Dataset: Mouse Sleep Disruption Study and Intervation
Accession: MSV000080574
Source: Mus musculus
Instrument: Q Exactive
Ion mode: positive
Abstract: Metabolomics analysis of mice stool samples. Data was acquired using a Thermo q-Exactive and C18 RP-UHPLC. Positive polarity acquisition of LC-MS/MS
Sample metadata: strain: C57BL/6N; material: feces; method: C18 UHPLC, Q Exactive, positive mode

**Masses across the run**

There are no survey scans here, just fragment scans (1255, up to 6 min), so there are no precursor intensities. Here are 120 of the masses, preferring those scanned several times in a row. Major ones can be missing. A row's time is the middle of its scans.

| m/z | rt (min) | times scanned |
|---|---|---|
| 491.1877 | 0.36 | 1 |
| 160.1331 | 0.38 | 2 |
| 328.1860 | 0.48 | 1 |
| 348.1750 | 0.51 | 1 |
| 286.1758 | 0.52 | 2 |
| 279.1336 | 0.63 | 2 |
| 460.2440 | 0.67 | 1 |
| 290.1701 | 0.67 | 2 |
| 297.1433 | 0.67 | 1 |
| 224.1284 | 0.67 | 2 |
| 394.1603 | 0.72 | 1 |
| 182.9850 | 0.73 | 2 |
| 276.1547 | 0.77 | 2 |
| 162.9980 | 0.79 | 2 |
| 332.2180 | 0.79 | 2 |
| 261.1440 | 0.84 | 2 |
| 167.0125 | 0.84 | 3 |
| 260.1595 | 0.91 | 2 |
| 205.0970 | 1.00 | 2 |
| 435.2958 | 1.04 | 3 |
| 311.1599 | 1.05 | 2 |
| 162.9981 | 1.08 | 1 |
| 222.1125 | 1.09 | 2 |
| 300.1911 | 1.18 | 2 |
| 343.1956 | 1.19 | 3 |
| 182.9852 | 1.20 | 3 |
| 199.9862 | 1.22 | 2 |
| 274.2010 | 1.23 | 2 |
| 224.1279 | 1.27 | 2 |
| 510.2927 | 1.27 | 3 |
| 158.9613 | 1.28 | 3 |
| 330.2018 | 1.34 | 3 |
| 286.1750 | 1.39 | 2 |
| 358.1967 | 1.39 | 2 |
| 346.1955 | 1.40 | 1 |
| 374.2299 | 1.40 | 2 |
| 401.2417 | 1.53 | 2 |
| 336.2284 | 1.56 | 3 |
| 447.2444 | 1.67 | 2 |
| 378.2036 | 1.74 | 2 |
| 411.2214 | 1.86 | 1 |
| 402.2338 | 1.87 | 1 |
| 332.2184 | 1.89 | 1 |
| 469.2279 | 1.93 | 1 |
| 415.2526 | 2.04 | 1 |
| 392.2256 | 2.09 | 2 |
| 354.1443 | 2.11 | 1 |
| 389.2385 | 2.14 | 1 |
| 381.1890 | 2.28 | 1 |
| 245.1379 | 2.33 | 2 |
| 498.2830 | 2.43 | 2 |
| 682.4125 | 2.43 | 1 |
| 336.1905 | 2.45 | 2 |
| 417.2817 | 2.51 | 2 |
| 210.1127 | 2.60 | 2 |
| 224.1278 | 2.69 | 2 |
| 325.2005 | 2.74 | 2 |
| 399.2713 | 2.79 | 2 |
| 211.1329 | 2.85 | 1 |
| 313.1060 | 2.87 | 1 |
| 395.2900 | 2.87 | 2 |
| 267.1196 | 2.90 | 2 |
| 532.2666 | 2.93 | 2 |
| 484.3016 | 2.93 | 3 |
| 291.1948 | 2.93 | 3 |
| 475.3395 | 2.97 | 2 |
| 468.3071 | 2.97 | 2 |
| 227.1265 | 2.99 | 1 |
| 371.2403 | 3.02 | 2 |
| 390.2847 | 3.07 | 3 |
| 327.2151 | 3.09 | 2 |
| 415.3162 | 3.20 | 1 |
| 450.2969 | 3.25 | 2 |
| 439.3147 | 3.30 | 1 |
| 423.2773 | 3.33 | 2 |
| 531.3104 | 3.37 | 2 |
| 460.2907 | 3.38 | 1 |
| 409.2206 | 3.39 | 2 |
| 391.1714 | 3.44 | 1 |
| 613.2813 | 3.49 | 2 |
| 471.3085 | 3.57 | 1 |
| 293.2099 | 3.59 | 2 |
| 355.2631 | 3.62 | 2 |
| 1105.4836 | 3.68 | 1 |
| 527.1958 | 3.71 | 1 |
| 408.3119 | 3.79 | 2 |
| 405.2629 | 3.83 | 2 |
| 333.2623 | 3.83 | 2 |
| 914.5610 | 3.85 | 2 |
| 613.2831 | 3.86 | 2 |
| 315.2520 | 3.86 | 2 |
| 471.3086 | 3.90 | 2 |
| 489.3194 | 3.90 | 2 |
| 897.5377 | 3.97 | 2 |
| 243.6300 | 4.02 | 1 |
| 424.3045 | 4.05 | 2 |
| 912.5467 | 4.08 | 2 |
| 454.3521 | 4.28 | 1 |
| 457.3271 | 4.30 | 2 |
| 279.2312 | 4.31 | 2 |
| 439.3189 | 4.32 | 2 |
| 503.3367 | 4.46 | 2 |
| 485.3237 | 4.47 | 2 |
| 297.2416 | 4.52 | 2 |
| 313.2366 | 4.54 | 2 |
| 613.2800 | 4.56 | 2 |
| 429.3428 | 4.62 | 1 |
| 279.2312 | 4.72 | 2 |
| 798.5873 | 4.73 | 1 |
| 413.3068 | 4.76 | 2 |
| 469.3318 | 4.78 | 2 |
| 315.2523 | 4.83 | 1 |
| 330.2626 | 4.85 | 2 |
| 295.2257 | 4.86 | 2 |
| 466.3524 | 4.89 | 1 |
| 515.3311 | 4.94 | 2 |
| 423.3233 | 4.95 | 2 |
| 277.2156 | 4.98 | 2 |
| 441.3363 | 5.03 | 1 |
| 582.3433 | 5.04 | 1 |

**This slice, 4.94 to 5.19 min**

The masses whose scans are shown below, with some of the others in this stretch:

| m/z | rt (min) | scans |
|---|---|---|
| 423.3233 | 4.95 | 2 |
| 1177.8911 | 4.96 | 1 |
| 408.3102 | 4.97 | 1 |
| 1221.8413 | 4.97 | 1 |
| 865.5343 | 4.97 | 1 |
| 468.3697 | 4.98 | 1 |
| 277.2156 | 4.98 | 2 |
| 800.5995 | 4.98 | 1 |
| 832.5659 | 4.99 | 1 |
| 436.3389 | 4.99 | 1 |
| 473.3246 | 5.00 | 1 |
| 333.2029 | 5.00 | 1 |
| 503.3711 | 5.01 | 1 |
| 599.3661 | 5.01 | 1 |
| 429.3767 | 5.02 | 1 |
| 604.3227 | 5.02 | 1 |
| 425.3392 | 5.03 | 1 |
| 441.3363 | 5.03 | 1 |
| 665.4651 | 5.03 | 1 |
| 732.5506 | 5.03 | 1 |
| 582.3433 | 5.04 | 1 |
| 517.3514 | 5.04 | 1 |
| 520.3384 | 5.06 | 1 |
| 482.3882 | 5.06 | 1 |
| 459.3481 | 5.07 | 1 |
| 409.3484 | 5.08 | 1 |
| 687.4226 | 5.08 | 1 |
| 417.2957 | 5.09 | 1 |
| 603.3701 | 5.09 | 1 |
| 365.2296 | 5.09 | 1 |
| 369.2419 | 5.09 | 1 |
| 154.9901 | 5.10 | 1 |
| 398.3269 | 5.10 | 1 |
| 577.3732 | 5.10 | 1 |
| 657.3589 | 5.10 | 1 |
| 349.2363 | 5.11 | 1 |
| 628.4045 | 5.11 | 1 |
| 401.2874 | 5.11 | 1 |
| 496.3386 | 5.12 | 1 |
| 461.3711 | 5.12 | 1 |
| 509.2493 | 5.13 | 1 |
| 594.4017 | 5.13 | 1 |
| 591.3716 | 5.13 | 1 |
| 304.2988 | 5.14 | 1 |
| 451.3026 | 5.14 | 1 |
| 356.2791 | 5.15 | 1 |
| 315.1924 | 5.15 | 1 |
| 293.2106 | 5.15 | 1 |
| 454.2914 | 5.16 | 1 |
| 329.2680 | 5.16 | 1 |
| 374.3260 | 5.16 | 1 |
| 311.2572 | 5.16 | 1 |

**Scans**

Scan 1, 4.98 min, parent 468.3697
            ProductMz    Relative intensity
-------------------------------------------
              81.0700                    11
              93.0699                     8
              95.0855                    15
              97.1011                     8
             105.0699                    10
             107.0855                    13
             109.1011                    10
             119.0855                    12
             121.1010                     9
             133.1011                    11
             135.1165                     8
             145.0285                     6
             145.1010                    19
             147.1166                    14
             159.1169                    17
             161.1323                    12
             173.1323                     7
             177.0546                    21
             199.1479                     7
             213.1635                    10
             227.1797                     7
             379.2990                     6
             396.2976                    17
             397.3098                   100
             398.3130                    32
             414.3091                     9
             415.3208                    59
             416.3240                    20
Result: Tentatively trihydroxycholestanoic acid, CC(CCCC(C)C1CCC2C3C(O)CC4CC(O)CCC4(C)C3CC(O)C12C)C(=O)O (C27H46O5, [M+NH4]+). Estimated probability 0.66. Class: Steroids and steroid derivatives. This scan alone may not settle the call.
Candidates for C27H46O5 [M+NH4]+, with the chance of each: trihydroxycholestanoic acid, CC(CCCC(C)C1CCC2C3C(O)CC4CC(O)CCC4(C)C3CC(O)C12C)C(=O)O, p=0.66; CC(CCCC(C)C1CC(O)C2C3C(O)CC4CC(O)CCC4(C)C3CCC12C)C(=O)O, p=0.03; not listed, p=0.31

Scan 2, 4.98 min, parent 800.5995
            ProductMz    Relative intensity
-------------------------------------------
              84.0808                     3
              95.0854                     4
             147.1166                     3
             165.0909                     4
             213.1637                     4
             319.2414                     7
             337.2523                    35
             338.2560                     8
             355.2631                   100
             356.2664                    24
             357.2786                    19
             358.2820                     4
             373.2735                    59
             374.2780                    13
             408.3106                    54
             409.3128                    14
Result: Tentative composition C48H82NO8+. Another ion of the same compound would help confirm this. Estimated probability 0.71.

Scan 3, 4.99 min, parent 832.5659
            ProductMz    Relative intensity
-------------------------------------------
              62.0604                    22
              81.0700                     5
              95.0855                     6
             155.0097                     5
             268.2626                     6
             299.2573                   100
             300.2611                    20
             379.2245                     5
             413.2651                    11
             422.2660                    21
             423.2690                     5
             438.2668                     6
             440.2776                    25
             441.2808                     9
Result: By mass alone: 95.0855 C7H11+, 62.0604 C2H8NO+.

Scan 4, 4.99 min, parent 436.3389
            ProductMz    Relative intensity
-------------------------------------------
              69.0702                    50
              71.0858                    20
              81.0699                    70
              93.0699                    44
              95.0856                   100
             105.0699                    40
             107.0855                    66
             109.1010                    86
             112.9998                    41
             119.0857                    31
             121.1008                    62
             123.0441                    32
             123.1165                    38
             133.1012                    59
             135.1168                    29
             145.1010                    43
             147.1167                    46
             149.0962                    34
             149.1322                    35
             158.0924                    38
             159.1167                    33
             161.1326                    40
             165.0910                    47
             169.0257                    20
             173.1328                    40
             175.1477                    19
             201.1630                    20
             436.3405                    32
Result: Likely formula C26H42O4 ([M+NH4]+, ion C26H46NO4+). This scan alone may not settle the call. Estimated probability 0.78.
Candidates for C26H42O4 [M+NH4]+, with the chance of each: Maxacalcitol, C=C1C(=CC=C2CCCC3(C)C2CCC3C(C)OCCC(C)(C)O)CC(O)CC1O, p=0.29; not listed, p=0.71

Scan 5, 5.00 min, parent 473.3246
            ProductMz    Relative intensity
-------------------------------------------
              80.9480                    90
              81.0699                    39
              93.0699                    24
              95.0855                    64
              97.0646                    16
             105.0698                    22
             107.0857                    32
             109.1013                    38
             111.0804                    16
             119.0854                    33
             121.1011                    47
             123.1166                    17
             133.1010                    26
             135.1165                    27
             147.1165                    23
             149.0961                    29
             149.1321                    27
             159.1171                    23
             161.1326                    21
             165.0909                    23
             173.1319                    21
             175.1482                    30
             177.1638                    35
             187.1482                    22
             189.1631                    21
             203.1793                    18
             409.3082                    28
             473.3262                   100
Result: Comes out with scan 1, and the two masses fit one molecule, C27H46O5, as [M+NH4]+ there and [M+Na]+ here. From this scan alone: Tentative composition C29H45O5+. Estimated probability 0.57.

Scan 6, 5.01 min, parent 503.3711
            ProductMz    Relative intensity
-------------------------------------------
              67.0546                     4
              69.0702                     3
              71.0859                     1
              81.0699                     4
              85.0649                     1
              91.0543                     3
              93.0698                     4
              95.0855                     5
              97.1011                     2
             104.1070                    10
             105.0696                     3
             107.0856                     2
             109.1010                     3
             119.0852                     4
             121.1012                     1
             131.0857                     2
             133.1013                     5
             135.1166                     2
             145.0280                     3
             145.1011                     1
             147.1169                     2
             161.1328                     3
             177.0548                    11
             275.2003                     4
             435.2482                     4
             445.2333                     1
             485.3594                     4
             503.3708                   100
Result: Composition C31H51O5+; not identified further. This scan alone may not settle the call. Estimated probability 0.94.

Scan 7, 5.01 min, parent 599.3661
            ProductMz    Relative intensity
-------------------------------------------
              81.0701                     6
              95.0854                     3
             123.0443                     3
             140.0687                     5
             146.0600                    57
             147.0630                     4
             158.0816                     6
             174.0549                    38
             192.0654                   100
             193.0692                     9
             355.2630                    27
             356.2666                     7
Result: Tentative composition C34H51N2O7+. Estimated probability 0.56.
Candidates for C34H47NO7 [M+NH4]+, with the chance of each: CC(CCC(=O)O)C1CCC2C3C(O)CC4CC(OC(=O)CC5C(=O)Nc6ccccc65)CCC4(C)C3CC(O)C12C (in silico), p=0.17; not listed, p=0.83

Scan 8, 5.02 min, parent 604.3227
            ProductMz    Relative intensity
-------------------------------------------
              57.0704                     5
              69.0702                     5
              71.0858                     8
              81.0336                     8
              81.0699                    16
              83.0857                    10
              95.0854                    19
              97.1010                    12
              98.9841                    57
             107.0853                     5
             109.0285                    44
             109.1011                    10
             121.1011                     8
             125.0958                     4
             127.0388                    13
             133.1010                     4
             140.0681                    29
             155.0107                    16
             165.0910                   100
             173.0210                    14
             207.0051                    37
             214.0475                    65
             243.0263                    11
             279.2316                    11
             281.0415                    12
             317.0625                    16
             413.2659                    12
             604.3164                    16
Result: Likely formula C34H47NO7 ([M+Na]+, ion C34H47NNaO7+). This scan alone may not settle the call. Estimated probability 0.77.
Candidates for C34H47NO7 [M+Na]+, with the chance of each: CC(CCC(=O)O)C1CCC2C3C(O)CC4CC(OC(=O)CC5C(=O)Nc6ccccc65)CCC4(C)C3CC(O)C12C (in silico), p=0.14; not listed, p=0.86

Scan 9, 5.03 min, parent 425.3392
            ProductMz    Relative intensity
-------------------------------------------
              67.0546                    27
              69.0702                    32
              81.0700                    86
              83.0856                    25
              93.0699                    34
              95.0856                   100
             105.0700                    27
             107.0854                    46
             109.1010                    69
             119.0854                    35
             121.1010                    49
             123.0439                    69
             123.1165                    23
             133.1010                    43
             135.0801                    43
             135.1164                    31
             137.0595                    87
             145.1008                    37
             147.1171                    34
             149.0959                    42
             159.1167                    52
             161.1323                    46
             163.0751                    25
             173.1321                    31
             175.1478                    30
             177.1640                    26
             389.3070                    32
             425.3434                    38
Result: Tentative composition C29H45O2+. Estimated probability 0.55.

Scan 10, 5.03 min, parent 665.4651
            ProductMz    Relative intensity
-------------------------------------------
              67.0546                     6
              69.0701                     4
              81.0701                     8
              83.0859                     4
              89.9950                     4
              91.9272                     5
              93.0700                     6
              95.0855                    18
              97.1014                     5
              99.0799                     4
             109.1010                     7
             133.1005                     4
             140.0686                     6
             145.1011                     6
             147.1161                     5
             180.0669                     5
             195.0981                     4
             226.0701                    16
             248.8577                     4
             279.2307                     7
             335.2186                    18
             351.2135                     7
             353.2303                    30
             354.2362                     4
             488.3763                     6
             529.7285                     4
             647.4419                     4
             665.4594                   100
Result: By mass alone: 145.1011 C11H13+, 109.1010 C8H13+, 95.0855 C7H11+, 93.0700 C7H9+, 81.0701 C6H9+.

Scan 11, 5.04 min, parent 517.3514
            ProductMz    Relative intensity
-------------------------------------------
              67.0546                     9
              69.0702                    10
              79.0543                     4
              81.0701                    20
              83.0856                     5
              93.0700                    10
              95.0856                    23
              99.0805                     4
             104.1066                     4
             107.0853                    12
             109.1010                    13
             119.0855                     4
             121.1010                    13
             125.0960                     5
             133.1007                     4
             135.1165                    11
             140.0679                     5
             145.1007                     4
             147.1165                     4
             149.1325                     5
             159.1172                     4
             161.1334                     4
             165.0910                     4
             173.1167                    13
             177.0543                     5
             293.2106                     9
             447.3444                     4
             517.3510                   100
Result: Tentative composition C31H49O6+. This scan alone may not settle the call. Estimated probability 0.83.

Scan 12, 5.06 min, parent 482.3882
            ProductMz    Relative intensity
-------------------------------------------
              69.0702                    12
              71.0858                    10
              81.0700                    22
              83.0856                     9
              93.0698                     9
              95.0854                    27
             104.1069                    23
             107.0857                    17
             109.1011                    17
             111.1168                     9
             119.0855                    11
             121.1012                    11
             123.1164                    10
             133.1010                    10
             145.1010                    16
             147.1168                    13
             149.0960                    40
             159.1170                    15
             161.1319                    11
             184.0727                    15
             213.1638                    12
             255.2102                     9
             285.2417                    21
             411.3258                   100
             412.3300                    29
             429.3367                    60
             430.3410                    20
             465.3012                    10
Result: By mass alone: 109.1011 C8H13+, 107.0857 C8H11+, 104.1069 C5H14NO+, 95.0854 C7H11+, 81.0700 C6H9+. Often a marker: 104.1069 (choline); isomers are possible.

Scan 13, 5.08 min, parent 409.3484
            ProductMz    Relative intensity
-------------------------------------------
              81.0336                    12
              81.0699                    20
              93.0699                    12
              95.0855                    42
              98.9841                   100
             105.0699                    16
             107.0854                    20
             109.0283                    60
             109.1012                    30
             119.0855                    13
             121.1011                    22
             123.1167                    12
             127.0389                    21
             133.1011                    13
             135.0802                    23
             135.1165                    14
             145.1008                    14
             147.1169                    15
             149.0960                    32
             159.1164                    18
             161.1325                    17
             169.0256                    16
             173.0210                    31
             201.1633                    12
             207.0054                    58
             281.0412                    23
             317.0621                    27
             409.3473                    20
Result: Tentative composition C29H45O+. This scan alone may not settle the call. Estimated probability 0.83.

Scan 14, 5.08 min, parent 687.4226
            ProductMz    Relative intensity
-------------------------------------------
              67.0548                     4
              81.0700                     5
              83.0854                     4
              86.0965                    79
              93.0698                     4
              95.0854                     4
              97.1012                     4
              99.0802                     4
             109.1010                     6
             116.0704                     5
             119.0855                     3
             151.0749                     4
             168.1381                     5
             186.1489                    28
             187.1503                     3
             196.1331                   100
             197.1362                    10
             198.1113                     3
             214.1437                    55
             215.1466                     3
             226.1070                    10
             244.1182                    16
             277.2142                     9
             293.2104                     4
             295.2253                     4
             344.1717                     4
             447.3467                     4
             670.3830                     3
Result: By mass alone: 109.1010 C8H13+, 86.0965 C5H12N+, 81.0700 C6H9+. Often a marker: 86.0965 (leucine or isoleucine immonium); isomers are possible.

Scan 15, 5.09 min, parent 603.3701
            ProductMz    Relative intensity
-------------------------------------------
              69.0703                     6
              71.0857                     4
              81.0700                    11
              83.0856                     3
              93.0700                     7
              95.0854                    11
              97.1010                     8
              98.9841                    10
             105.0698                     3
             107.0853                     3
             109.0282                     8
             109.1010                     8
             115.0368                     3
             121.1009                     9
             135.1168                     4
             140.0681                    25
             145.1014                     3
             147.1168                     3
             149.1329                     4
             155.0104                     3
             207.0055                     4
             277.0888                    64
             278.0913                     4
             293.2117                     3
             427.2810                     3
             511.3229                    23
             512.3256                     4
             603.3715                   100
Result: By mass alone: 109.1010 C8H13+, 97.1010 C7H13+, 95.0854 C7H11+, 93.0700 C7H9+, 81.0700 C6H9+.

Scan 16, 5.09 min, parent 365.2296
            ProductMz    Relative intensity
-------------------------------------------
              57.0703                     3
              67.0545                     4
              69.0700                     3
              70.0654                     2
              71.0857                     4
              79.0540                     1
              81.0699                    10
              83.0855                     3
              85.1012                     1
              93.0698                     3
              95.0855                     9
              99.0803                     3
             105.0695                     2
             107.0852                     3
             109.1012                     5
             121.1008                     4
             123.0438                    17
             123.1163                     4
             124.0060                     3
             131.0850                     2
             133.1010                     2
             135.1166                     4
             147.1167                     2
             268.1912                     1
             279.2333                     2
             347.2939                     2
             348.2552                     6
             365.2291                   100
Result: By mass alone: 135.1166 C10H15+, 109.1012 C8H13+, 95.0855 C7H11+, 81.0699 C6H9+, 67.0545 C5H7+.

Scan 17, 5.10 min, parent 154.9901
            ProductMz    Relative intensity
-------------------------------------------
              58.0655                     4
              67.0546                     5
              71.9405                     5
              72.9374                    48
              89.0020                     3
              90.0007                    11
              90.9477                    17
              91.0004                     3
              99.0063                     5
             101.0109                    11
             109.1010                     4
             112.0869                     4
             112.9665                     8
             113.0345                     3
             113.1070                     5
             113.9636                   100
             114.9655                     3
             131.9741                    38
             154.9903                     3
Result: Likely inorganic or metal-containing ion. Estimated probability 0.80.

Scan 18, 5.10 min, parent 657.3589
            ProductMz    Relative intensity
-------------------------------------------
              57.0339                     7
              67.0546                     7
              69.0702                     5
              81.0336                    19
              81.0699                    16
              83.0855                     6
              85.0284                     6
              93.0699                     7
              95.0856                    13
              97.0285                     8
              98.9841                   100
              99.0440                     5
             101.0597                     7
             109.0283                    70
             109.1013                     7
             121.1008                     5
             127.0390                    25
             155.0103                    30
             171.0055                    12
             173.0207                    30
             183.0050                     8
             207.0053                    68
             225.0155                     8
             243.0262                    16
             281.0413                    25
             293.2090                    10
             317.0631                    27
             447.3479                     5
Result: Ranked ion formulas (unconfirmed): C35H54NaO10+ 0.12. By mass alone: 109.1013 C8H13+, 95.0856 C7H11+, 81.0699 C6H9+, 67.0546 C5H7+, 57.0339 C3H5O+.

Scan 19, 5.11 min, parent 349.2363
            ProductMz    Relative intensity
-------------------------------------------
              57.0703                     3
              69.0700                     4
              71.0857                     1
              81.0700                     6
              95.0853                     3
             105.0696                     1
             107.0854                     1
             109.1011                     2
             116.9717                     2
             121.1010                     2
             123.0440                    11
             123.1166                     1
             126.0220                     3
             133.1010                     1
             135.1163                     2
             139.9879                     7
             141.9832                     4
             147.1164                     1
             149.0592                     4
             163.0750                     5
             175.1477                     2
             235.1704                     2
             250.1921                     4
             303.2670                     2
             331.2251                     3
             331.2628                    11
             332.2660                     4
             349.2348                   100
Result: Tentative composition C21H33O4+. This scan alone may not settle the call. Estimated probability 0.79.

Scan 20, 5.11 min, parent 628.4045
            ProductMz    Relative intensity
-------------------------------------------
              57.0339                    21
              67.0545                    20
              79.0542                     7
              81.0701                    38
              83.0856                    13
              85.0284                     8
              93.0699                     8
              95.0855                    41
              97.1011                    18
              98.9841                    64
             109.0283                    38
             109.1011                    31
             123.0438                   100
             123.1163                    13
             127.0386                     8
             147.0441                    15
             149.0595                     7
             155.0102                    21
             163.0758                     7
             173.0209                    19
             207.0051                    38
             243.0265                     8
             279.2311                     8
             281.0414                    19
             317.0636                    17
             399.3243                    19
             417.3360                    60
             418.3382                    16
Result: By mass alone: 109.1011 C8H13+, 95.0855 C7H11+, 81.0701 C6H9+, 67.0545 C5H7+, 57.0339 C3H5O+.

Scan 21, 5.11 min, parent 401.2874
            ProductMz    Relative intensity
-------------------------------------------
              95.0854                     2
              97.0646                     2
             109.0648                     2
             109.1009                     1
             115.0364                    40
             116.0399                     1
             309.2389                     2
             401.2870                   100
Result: Likely formula C20H42O6 ([M+Na]+, ion C20H42NaO6+). Estimated probability 0.72.

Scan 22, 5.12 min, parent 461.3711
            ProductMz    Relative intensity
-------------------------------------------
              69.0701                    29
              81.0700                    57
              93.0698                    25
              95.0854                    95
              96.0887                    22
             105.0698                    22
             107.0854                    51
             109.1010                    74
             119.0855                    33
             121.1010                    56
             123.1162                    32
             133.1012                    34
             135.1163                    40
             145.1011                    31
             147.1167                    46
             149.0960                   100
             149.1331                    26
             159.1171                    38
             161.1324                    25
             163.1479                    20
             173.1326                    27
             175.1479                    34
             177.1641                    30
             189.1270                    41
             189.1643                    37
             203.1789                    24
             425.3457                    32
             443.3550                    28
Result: Ranked ion formulas (unconfirmed): C28H49N2O3+ 0.24. By mass alone: 147.1167 C11H15+, 109.1010 C8H13+, 107.0854 C8H11+, 95.0854 C7H11+, 81.0700 C6H9+.

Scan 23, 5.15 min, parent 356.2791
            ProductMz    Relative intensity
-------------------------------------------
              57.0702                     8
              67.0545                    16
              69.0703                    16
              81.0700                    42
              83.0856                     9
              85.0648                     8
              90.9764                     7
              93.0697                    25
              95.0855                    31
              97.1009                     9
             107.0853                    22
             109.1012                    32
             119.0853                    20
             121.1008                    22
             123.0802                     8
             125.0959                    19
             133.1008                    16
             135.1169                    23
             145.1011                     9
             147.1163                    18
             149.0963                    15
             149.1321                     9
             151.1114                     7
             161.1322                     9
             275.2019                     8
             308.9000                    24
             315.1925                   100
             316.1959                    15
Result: Likely formula C20H34O4 ([M+NH4]+, ion C20H38NO4+). Estimated probability 0.86.

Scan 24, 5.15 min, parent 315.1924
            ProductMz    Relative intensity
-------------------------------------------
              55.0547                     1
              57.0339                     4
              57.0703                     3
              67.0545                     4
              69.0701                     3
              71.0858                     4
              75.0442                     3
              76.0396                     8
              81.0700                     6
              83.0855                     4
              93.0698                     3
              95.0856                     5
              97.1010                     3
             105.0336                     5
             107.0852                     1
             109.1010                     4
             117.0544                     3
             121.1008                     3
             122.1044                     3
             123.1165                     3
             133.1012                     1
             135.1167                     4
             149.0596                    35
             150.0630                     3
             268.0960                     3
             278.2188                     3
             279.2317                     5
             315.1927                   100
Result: Likely formula C18H28O3 ([M+Na]+, ion C18H28NaO3+). This scan alone may not settle the call. Estimated probability 0.71.

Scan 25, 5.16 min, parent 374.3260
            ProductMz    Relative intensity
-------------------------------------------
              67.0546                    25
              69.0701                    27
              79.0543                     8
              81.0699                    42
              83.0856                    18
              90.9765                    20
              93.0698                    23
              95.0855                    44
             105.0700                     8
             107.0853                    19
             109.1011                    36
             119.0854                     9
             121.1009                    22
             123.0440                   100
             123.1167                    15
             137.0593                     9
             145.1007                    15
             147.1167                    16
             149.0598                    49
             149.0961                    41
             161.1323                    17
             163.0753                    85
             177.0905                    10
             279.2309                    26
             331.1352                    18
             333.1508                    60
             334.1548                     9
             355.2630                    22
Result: Likely formula C21H40O4 ([M+NH4]+, ion C21H44NO4+). Estimated probability 0.85.

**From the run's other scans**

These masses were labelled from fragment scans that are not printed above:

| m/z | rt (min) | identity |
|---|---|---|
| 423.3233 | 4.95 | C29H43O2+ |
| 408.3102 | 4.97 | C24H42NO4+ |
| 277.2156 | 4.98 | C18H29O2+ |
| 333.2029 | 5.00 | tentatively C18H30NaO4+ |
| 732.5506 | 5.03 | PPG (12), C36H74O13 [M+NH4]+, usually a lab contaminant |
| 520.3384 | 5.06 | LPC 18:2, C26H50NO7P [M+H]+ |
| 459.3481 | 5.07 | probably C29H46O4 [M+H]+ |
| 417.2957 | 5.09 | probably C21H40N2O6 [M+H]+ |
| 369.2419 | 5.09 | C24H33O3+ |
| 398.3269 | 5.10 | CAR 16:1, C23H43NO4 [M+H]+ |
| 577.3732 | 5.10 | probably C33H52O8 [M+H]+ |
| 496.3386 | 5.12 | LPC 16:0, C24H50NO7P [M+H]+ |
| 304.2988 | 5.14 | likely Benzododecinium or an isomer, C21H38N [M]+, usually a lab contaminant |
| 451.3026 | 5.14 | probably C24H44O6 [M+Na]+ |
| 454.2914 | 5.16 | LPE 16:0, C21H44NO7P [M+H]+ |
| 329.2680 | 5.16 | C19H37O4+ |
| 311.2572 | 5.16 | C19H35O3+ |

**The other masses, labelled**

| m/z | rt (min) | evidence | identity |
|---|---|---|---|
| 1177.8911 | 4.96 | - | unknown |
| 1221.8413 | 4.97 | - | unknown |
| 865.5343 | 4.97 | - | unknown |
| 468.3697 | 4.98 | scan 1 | tentatively trihydroxycholestanoic acid, C27H46O5 [M+NH4]+ |
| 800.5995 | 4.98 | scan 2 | tentatively C48H82NO8+ |
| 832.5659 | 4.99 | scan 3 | unknown |
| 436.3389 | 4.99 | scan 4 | probably C26H42O4 [M+NH4]+ |
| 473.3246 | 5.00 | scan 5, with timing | tentatively C29H45O5+, though it may just be [M+Na]+ of the molecule that gives 468.3697 (tentatively trihydroxycholestanoic acid) |
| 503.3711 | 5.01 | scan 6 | probably C31H51O5+ |
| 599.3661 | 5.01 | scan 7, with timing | probably [M+NH4]+ of the molecule that gives 604.3227 (C34H47NO7) |
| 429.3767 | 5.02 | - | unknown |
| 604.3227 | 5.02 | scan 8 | probably C34H47NO7 [M+Na]+ |
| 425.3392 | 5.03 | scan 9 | tentatively C29H45O2+ |
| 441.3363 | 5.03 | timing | probably [M+H-H2O]+ of the molecule that gives 459.3481 (C29H46O4) |
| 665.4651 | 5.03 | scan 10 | unknown |
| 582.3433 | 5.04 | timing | probably [M+H]+ of the molecule that gives 604.3227 (C34H47NO7) |
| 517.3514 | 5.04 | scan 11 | tentatively C31H49O6+ |
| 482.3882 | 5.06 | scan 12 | unknown |
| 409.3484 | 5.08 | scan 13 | tentatively C29H45O+ |
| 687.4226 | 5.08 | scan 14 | unknown |
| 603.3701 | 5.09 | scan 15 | unknown |
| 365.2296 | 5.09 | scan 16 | unknown |
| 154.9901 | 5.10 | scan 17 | probably an inorganic or metal-containing ion |
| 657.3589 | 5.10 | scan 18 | unknown |
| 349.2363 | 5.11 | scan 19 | tentatively C21H33O4+ |
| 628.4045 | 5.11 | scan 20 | unknown |
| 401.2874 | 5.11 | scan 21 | probably C20H42O6 [M+Na]+ |
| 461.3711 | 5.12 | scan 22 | unknown |
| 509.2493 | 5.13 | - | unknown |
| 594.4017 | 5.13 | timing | probably [M+NH4]+ of the molecule that gives 577.3732 (C33H52O8) |
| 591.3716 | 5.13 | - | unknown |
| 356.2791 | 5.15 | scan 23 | probably C20H34O4 [M+NH4]+ |
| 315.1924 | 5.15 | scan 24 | probably C18H28O3 [M+Na]+ |
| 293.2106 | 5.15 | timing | probably [M+H]+ of the molecule that gives 315.1924 (C18H28O3) |
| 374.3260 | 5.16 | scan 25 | probably C21H40O4 [M+NH4]+ |

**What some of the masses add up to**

- At 5.02 min, 3 masses probably come from one molecule, C34H47NO7: 604.3227 [M+Na]+, 582.3433 [M+H]+ and 599.3661 [M+NH4]+.
- At 5.07 min, 2 masses probably come from one molecule, C29H46O4: 459.3481 [M+H]+ and 441.3363 [M+H-H2O]+.
- At 5.10 min, 2 masses probably come from one molecule, C33H52O8: 577.3732 [M+H]+ and 594.4017 [M+NH4]+.
- At 5.15 min, 2 masses probably come from one molecule, C18H28O3: 315.1924 [M+Na]+ and 293.2106 [M+H]+.